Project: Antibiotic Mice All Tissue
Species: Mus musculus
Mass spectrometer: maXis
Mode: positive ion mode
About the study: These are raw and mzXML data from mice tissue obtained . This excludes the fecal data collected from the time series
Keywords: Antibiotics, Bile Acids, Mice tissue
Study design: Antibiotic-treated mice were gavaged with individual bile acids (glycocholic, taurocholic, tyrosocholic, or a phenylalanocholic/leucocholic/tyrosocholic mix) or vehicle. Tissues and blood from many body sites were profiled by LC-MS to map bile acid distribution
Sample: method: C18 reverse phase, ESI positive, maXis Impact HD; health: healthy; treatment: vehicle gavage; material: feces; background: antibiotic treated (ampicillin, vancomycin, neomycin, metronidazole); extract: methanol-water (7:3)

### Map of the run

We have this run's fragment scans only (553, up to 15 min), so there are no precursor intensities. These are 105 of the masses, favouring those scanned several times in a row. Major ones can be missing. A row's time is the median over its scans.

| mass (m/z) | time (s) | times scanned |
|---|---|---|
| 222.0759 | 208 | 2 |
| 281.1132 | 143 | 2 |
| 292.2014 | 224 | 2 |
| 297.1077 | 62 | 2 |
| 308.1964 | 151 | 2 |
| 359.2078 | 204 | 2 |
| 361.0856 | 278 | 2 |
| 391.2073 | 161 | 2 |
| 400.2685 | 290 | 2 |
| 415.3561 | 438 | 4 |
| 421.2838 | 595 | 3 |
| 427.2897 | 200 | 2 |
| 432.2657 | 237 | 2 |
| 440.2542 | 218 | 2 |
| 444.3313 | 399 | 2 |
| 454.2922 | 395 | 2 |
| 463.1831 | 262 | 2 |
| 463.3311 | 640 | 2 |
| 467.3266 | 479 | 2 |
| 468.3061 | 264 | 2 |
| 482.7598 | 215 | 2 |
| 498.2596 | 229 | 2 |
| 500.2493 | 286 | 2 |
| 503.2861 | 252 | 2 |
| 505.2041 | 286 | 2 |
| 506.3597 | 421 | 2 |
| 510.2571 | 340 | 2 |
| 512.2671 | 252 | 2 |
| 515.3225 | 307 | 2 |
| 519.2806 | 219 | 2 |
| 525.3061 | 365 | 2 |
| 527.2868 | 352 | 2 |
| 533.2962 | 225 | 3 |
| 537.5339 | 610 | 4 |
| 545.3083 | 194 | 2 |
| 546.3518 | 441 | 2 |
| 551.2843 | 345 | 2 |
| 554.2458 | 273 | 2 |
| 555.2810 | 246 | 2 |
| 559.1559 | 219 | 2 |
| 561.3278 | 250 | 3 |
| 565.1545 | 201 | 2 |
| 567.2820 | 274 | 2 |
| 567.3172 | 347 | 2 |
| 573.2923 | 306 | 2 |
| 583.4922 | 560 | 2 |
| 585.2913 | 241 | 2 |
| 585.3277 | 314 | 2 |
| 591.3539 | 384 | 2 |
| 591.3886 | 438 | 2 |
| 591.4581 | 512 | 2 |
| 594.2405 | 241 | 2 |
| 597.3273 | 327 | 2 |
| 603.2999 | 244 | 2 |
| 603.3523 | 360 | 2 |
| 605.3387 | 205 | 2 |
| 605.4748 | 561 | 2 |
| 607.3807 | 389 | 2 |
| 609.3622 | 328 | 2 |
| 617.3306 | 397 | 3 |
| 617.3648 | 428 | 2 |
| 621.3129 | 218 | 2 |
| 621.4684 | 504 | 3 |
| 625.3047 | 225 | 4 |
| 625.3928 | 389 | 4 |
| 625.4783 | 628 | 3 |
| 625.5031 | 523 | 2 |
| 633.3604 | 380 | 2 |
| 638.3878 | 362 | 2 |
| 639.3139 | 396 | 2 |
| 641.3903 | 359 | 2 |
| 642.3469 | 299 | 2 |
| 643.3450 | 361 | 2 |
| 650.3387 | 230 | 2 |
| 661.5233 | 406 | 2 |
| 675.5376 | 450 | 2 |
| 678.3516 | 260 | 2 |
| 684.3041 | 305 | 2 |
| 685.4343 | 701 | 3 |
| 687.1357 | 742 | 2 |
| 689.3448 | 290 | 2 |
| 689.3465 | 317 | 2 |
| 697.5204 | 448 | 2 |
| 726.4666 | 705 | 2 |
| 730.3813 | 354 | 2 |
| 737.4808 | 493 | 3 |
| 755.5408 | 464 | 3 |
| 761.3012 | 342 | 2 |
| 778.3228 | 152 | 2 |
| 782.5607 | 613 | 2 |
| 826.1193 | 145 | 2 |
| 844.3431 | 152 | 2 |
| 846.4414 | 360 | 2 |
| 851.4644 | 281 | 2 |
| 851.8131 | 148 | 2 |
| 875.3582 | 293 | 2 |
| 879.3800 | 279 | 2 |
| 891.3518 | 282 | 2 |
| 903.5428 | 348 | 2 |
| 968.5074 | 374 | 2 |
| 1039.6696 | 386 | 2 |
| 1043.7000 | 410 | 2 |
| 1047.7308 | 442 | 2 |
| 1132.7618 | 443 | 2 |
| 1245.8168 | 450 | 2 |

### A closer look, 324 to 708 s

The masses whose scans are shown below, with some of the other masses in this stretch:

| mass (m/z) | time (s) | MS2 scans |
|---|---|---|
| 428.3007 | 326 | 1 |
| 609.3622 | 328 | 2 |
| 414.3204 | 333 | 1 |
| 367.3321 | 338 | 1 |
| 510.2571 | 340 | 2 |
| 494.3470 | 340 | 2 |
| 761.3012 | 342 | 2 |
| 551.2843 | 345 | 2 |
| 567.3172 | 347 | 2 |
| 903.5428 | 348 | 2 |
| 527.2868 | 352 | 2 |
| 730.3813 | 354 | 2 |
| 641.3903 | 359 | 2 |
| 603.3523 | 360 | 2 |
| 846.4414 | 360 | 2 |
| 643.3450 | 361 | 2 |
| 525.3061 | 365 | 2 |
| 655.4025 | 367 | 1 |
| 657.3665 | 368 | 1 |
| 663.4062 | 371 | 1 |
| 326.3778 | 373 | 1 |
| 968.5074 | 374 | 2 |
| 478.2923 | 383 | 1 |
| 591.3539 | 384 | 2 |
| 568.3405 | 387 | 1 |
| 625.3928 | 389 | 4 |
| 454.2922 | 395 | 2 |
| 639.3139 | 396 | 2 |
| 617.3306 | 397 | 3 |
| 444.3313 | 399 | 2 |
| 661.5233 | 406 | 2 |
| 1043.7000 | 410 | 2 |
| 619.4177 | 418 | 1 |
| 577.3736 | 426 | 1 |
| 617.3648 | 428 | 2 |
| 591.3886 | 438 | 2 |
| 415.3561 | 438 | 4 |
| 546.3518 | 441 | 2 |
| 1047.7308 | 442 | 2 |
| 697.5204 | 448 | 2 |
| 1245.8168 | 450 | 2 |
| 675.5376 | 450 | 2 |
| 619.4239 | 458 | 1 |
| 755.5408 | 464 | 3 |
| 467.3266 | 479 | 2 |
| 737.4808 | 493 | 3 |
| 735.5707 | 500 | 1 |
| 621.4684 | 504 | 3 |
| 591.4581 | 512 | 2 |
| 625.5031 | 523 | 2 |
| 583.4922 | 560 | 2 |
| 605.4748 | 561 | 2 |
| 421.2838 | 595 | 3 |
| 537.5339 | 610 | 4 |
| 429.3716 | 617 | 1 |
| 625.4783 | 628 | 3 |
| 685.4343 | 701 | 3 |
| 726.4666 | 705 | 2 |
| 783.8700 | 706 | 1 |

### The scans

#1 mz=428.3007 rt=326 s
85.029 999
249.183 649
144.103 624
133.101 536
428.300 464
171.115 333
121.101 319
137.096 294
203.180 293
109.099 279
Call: The ion is C23H42NO6+. Class: Fatty Acyls.
Peak formulas, by exact mass:
- 428.300 C23H42NO6+ (precursor)
- 249.183 C16H25O2+
- 203.180 C15H23+
- 137.096 C9H13O+
- 133.101 C10H13+
- 121.101 C9H13+
- 85.029 C4H5O2+

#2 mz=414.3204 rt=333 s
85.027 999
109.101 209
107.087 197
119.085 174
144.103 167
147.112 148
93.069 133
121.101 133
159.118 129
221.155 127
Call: acylcarnitine; CAR 16:1;O; C23H43NO5; [M+H]+. The places of the oxygens and of any double bond are not determined.
Peak formulas, by exact mass:
- 121.101 C9H13+
- 119.085 C9H11+
- 109.101 C8H13+
- 93.069 C7H9+
- 85.027 C4H5O2+

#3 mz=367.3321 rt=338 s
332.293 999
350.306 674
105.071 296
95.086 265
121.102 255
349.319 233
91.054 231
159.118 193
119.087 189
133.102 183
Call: The ion is C22H43N2O2+.

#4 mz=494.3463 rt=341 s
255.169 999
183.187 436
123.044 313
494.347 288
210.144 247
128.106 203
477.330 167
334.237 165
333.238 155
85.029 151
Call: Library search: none. No formula scored well.

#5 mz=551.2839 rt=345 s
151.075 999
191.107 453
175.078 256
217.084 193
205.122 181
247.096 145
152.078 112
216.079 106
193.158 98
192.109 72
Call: The ion is C29H43O10+. This ion alone may not settle the call.
Peak formulas, by exact mass:
- 247.096 C14H15O4+
- 217.084 C13H13O3+
- 205.122 C13H17O2+
- 193.158 C13H21O+
- 191.107 C12H15O2+
- 151.075 C9H11O2+

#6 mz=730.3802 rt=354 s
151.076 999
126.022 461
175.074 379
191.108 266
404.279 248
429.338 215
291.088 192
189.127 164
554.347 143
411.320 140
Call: Ion formula probably C36H60NO12S+.
Peak formulas, by exact mass:
- 429.338 C25H49O3S+
- 404.279 C24H38NO4+
- 189.127 C13H17O+
- 151.076 C9H11O2+
- 126.022 C2H8NO3S+
Possible structures for C36H59NO12S [M+H]+ (probability):
- Cc1c(OC2OC(C(=O)O)C(O)C(O)C2O)cc2c(c1C)OC(C)(CCCC(C)CCCC(C)CCCC(C)C(=O)NCCS(=O)(=O)O)CC2 (in silico) (17%)
- something else (83%)

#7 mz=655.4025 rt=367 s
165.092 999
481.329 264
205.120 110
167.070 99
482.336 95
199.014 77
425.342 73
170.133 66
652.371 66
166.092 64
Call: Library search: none. No formula scored well. Small ions: 167.070 C9H11O3+.

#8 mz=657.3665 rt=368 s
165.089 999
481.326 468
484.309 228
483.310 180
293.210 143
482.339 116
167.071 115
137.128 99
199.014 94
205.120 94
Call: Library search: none. No formula scored well.

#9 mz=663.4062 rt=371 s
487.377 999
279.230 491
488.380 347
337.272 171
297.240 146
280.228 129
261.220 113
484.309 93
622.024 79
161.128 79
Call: Ion formula probably C35H60NaO10+.
Peak formulas, by exact mass:
- 487.377 C31H51O4+
- 337.272 C21H37O3+
- 297.240 C16H34NaO3+
- 279.230 C18H31O2+
- 261.220 C18H29O+

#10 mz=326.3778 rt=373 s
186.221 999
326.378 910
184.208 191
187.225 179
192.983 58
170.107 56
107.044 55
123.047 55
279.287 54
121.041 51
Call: [M]+ of C22H48N; probably Didecyl-dimethylammonium, CCCCCCCCCC[N+](C)(C)CCCCCCCCCC or a near isomer. Class: Organonitrogen compounds.
Peak formulas, by exact mass:
- 326.378 C22H48N+ (precursor)
- 186.221 C12H28N+
Possible structures for C22H48N [M]+ (probability):
- Didecyl-dimethylammonium, CCCCCCCCCC[N+](C)(C)CCCCCCCCCC (45%)
- something else (55%)

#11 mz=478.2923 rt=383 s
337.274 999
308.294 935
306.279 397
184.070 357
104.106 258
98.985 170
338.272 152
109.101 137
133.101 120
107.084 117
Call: The ion is C23H45NO7P+. Class: Glycerophospholipids.
Peak formulas, by exact mass:
- 337.274 C21H37O3+
- 308.294 C20H38NO+
- 306.279 C20H36NO+
- 133.101 C10H13+
- 109.101 C8H13+
- 107.084 C8H11+
- 104.106 C5H14NO+

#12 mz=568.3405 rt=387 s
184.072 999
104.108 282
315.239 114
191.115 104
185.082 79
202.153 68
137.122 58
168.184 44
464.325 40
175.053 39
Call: LPC 22:6, C30H50NO7P, [M+H]+; lysophosphatidylcholine by its class-specific fragments.
Peak formulas, by exact mass:
- 184.072 C5H15NO4P+

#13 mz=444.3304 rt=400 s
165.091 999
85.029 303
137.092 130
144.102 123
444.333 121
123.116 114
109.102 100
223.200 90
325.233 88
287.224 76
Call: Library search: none. No formula scored well. Small ions: 165.091 C10H13O2+, 144.102 C7H14NO2+.

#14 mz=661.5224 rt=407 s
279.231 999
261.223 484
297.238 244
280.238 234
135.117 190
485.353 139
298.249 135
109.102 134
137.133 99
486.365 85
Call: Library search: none. No formula scored well. Small ions: 135.117 C10H15+.

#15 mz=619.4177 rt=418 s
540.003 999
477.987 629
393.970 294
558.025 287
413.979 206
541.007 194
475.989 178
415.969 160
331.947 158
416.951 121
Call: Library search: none. No formula scored well.

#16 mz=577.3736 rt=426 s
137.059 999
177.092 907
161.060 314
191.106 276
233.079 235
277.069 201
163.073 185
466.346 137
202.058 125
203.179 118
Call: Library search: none. No formula scored well.

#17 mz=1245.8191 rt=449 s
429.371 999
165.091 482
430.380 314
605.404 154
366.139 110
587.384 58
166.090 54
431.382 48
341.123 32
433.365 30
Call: Ion formula probably C70H117O18+.
Peak formulas, by exact mass:
- 430.380 C29H50O2+•
- 429.371 C29H49O2+
- 366.139 C29H18+•
- 165.091 C10H13O2+

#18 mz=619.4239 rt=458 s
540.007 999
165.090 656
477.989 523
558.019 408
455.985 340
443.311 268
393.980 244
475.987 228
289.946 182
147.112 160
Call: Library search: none. No formula scored well. Small ions: 147.112 C6H15N2O2+.

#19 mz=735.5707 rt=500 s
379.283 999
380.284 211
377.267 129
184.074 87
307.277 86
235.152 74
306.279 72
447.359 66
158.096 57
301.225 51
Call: Ion formula probably C42H80NaO8+.
Peak formulas, by exact mass:
- 379.283 C23H39O4+
- 377.267 C23H37O4+
- 235.152 C11H23O5+

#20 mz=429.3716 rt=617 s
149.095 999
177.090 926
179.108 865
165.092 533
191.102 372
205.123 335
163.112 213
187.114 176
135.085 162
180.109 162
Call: Ion formula probably C29H49O2+.

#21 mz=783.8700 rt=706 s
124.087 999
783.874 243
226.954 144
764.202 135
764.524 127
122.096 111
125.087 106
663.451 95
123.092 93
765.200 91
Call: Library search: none. No formula scored well. Small ions: 123.092 C7H11N2+, 122.096 C8H12N+.

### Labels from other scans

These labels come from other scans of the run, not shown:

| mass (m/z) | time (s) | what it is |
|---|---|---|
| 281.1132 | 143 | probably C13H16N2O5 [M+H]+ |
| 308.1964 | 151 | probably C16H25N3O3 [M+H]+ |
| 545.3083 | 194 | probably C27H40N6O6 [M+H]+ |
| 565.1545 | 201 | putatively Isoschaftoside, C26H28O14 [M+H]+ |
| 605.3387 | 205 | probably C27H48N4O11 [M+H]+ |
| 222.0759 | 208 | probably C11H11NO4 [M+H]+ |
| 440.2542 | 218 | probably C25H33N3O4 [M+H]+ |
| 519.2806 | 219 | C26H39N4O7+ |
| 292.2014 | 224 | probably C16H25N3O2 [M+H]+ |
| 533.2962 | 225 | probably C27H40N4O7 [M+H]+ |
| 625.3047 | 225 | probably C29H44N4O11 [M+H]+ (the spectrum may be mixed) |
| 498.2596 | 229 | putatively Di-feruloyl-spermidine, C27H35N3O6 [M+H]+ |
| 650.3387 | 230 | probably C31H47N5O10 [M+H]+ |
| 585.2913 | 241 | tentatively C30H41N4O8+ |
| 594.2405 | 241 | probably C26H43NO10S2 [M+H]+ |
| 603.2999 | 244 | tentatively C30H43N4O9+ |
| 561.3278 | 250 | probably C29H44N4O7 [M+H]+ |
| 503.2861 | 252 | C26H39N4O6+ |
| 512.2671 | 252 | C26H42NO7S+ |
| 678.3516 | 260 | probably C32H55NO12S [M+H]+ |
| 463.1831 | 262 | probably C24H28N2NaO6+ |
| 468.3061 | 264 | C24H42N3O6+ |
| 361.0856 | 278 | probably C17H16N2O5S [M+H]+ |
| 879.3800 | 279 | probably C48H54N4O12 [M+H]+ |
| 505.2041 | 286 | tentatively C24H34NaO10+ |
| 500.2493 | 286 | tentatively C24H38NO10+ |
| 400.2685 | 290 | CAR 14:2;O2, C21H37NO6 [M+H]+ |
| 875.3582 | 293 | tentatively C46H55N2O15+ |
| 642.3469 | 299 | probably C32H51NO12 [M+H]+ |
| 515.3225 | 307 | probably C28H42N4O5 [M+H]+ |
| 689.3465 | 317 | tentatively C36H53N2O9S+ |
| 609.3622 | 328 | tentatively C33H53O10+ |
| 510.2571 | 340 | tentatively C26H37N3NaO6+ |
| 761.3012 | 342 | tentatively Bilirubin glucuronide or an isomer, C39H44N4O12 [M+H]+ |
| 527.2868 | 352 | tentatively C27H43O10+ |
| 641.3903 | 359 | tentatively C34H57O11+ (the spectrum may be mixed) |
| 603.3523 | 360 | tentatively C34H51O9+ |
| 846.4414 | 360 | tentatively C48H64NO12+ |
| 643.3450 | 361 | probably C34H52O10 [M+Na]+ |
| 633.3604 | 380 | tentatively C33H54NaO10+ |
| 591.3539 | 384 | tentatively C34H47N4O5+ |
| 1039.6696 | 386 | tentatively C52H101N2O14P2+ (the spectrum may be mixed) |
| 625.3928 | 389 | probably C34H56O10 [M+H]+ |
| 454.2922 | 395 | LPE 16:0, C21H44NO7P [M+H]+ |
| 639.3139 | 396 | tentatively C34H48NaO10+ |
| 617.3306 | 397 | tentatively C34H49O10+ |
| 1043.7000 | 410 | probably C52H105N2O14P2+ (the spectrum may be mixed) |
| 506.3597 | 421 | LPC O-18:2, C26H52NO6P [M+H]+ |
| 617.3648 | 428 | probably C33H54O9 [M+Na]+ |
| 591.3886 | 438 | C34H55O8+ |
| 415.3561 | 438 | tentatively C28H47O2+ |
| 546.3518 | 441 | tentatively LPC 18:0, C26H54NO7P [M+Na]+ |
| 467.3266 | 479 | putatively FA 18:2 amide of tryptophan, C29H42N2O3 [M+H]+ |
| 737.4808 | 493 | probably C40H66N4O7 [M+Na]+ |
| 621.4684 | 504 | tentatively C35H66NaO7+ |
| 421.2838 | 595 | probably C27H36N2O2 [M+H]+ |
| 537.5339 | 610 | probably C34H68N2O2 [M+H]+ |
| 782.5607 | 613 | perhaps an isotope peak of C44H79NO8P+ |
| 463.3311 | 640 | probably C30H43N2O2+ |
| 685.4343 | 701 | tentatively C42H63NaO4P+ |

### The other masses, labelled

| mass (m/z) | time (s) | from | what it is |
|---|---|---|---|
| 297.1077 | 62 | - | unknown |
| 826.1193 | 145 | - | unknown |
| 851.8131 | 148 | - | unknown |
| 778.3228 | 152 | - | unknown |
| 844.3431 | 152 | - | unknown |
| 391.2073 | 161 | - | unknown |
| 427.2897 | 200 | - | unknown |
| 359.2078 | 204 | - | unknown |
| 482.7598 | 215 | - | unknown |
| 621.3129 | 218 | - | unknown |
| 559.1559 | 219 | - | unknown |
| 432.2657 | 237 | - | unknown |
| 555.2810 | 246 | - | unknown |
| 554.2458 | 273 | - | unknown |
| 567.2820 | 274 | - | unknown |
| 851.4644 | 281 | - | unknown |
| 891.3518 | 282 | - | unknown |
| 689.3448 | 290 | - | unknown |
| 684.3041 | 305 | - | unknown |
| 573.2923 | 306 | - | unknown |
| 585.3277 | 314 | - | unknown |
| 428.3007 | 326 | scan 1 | C23H42NO6+ |
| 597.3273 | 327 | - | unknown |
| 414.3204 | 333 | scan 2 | CAR 16:1;O, C23H43NO5 [M+H]+ |
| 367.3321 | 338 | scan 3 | probably C22H43N2O2+ |
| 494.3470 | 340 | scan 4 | unknown |
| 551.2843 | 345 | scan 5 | probably C29H43O10+ |
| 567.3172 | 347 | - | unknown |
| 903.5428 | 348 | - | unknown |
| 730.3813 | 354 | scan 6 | tentatively C36H60NO12S+ |
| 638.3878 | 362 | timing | probably [M+NH4]+ of the molecule that gives 643.3450 (C34H52O10) |
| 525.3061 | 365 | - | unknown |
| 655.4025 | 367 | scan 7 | unknown |
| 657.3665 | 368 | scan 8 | unknown |
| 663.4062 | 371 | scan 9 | tentatively C35H60NaO10+ |
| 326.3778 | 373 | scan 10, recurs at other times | likely Didecyl-dimethylammonium or an isomer, C22H48N [M]+, usually a lab contaminant (perhaps background, or a peak's tail) |
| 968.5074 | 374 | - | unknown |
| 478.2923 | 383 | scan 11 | C23H45NO7P+ |
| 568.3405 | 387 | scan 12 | LPC 22:6, C30H50NO7P [M+H]+ |
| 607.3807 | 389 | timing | probably [M+H-H2O]+ of the molecule that gives 625.3928 (C34H56O10) |
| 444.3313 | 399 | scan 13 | unknown |
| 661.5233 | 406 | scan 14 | unknown |
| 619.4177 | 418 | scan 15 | unknown |
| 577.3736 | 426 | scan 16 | unknown |
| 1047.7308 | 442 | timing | probably [2M+H]+ of the molecule that gives 546.3518 (tentatively LPC 18:0) |
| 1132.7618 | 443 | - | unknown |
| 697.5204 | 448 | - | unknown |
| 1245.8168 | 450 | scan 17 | tentatively C70H117O18+ |
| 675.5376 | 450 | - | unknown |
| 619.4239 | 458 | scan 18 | unknown |
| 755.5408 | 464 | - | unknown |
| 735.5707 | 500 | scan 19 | tentatively C42H80NaO8+ |
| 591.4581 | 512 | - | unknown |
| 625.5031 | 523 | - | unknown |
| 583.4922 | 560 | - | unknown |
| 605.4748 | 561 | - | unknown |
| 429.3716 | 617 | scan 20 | tentatively C29H49O2+ |
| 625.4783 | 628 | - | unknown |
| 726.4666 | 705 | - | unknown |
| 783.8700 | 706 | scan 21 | unknown |
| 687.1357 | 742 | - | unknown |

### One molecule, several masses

- At 361 s, 2 masses probably come from one molecule, C34H52O10: 643.3450 [M+Na]+ and 638.3878 [M+NH4]+.
- At 389 s, 2 masses probably come from one molecule, C34H56O10: 625.3928 [M+H]+ and 607.3807 [M+H-H2O]+.
- At 441 s, 2 masses probably come from one molecule, tentatively LPC 18:0 (C26H54NO7P): 546.3518 [M+Na]+ and 1047.7308 [2M+H]+.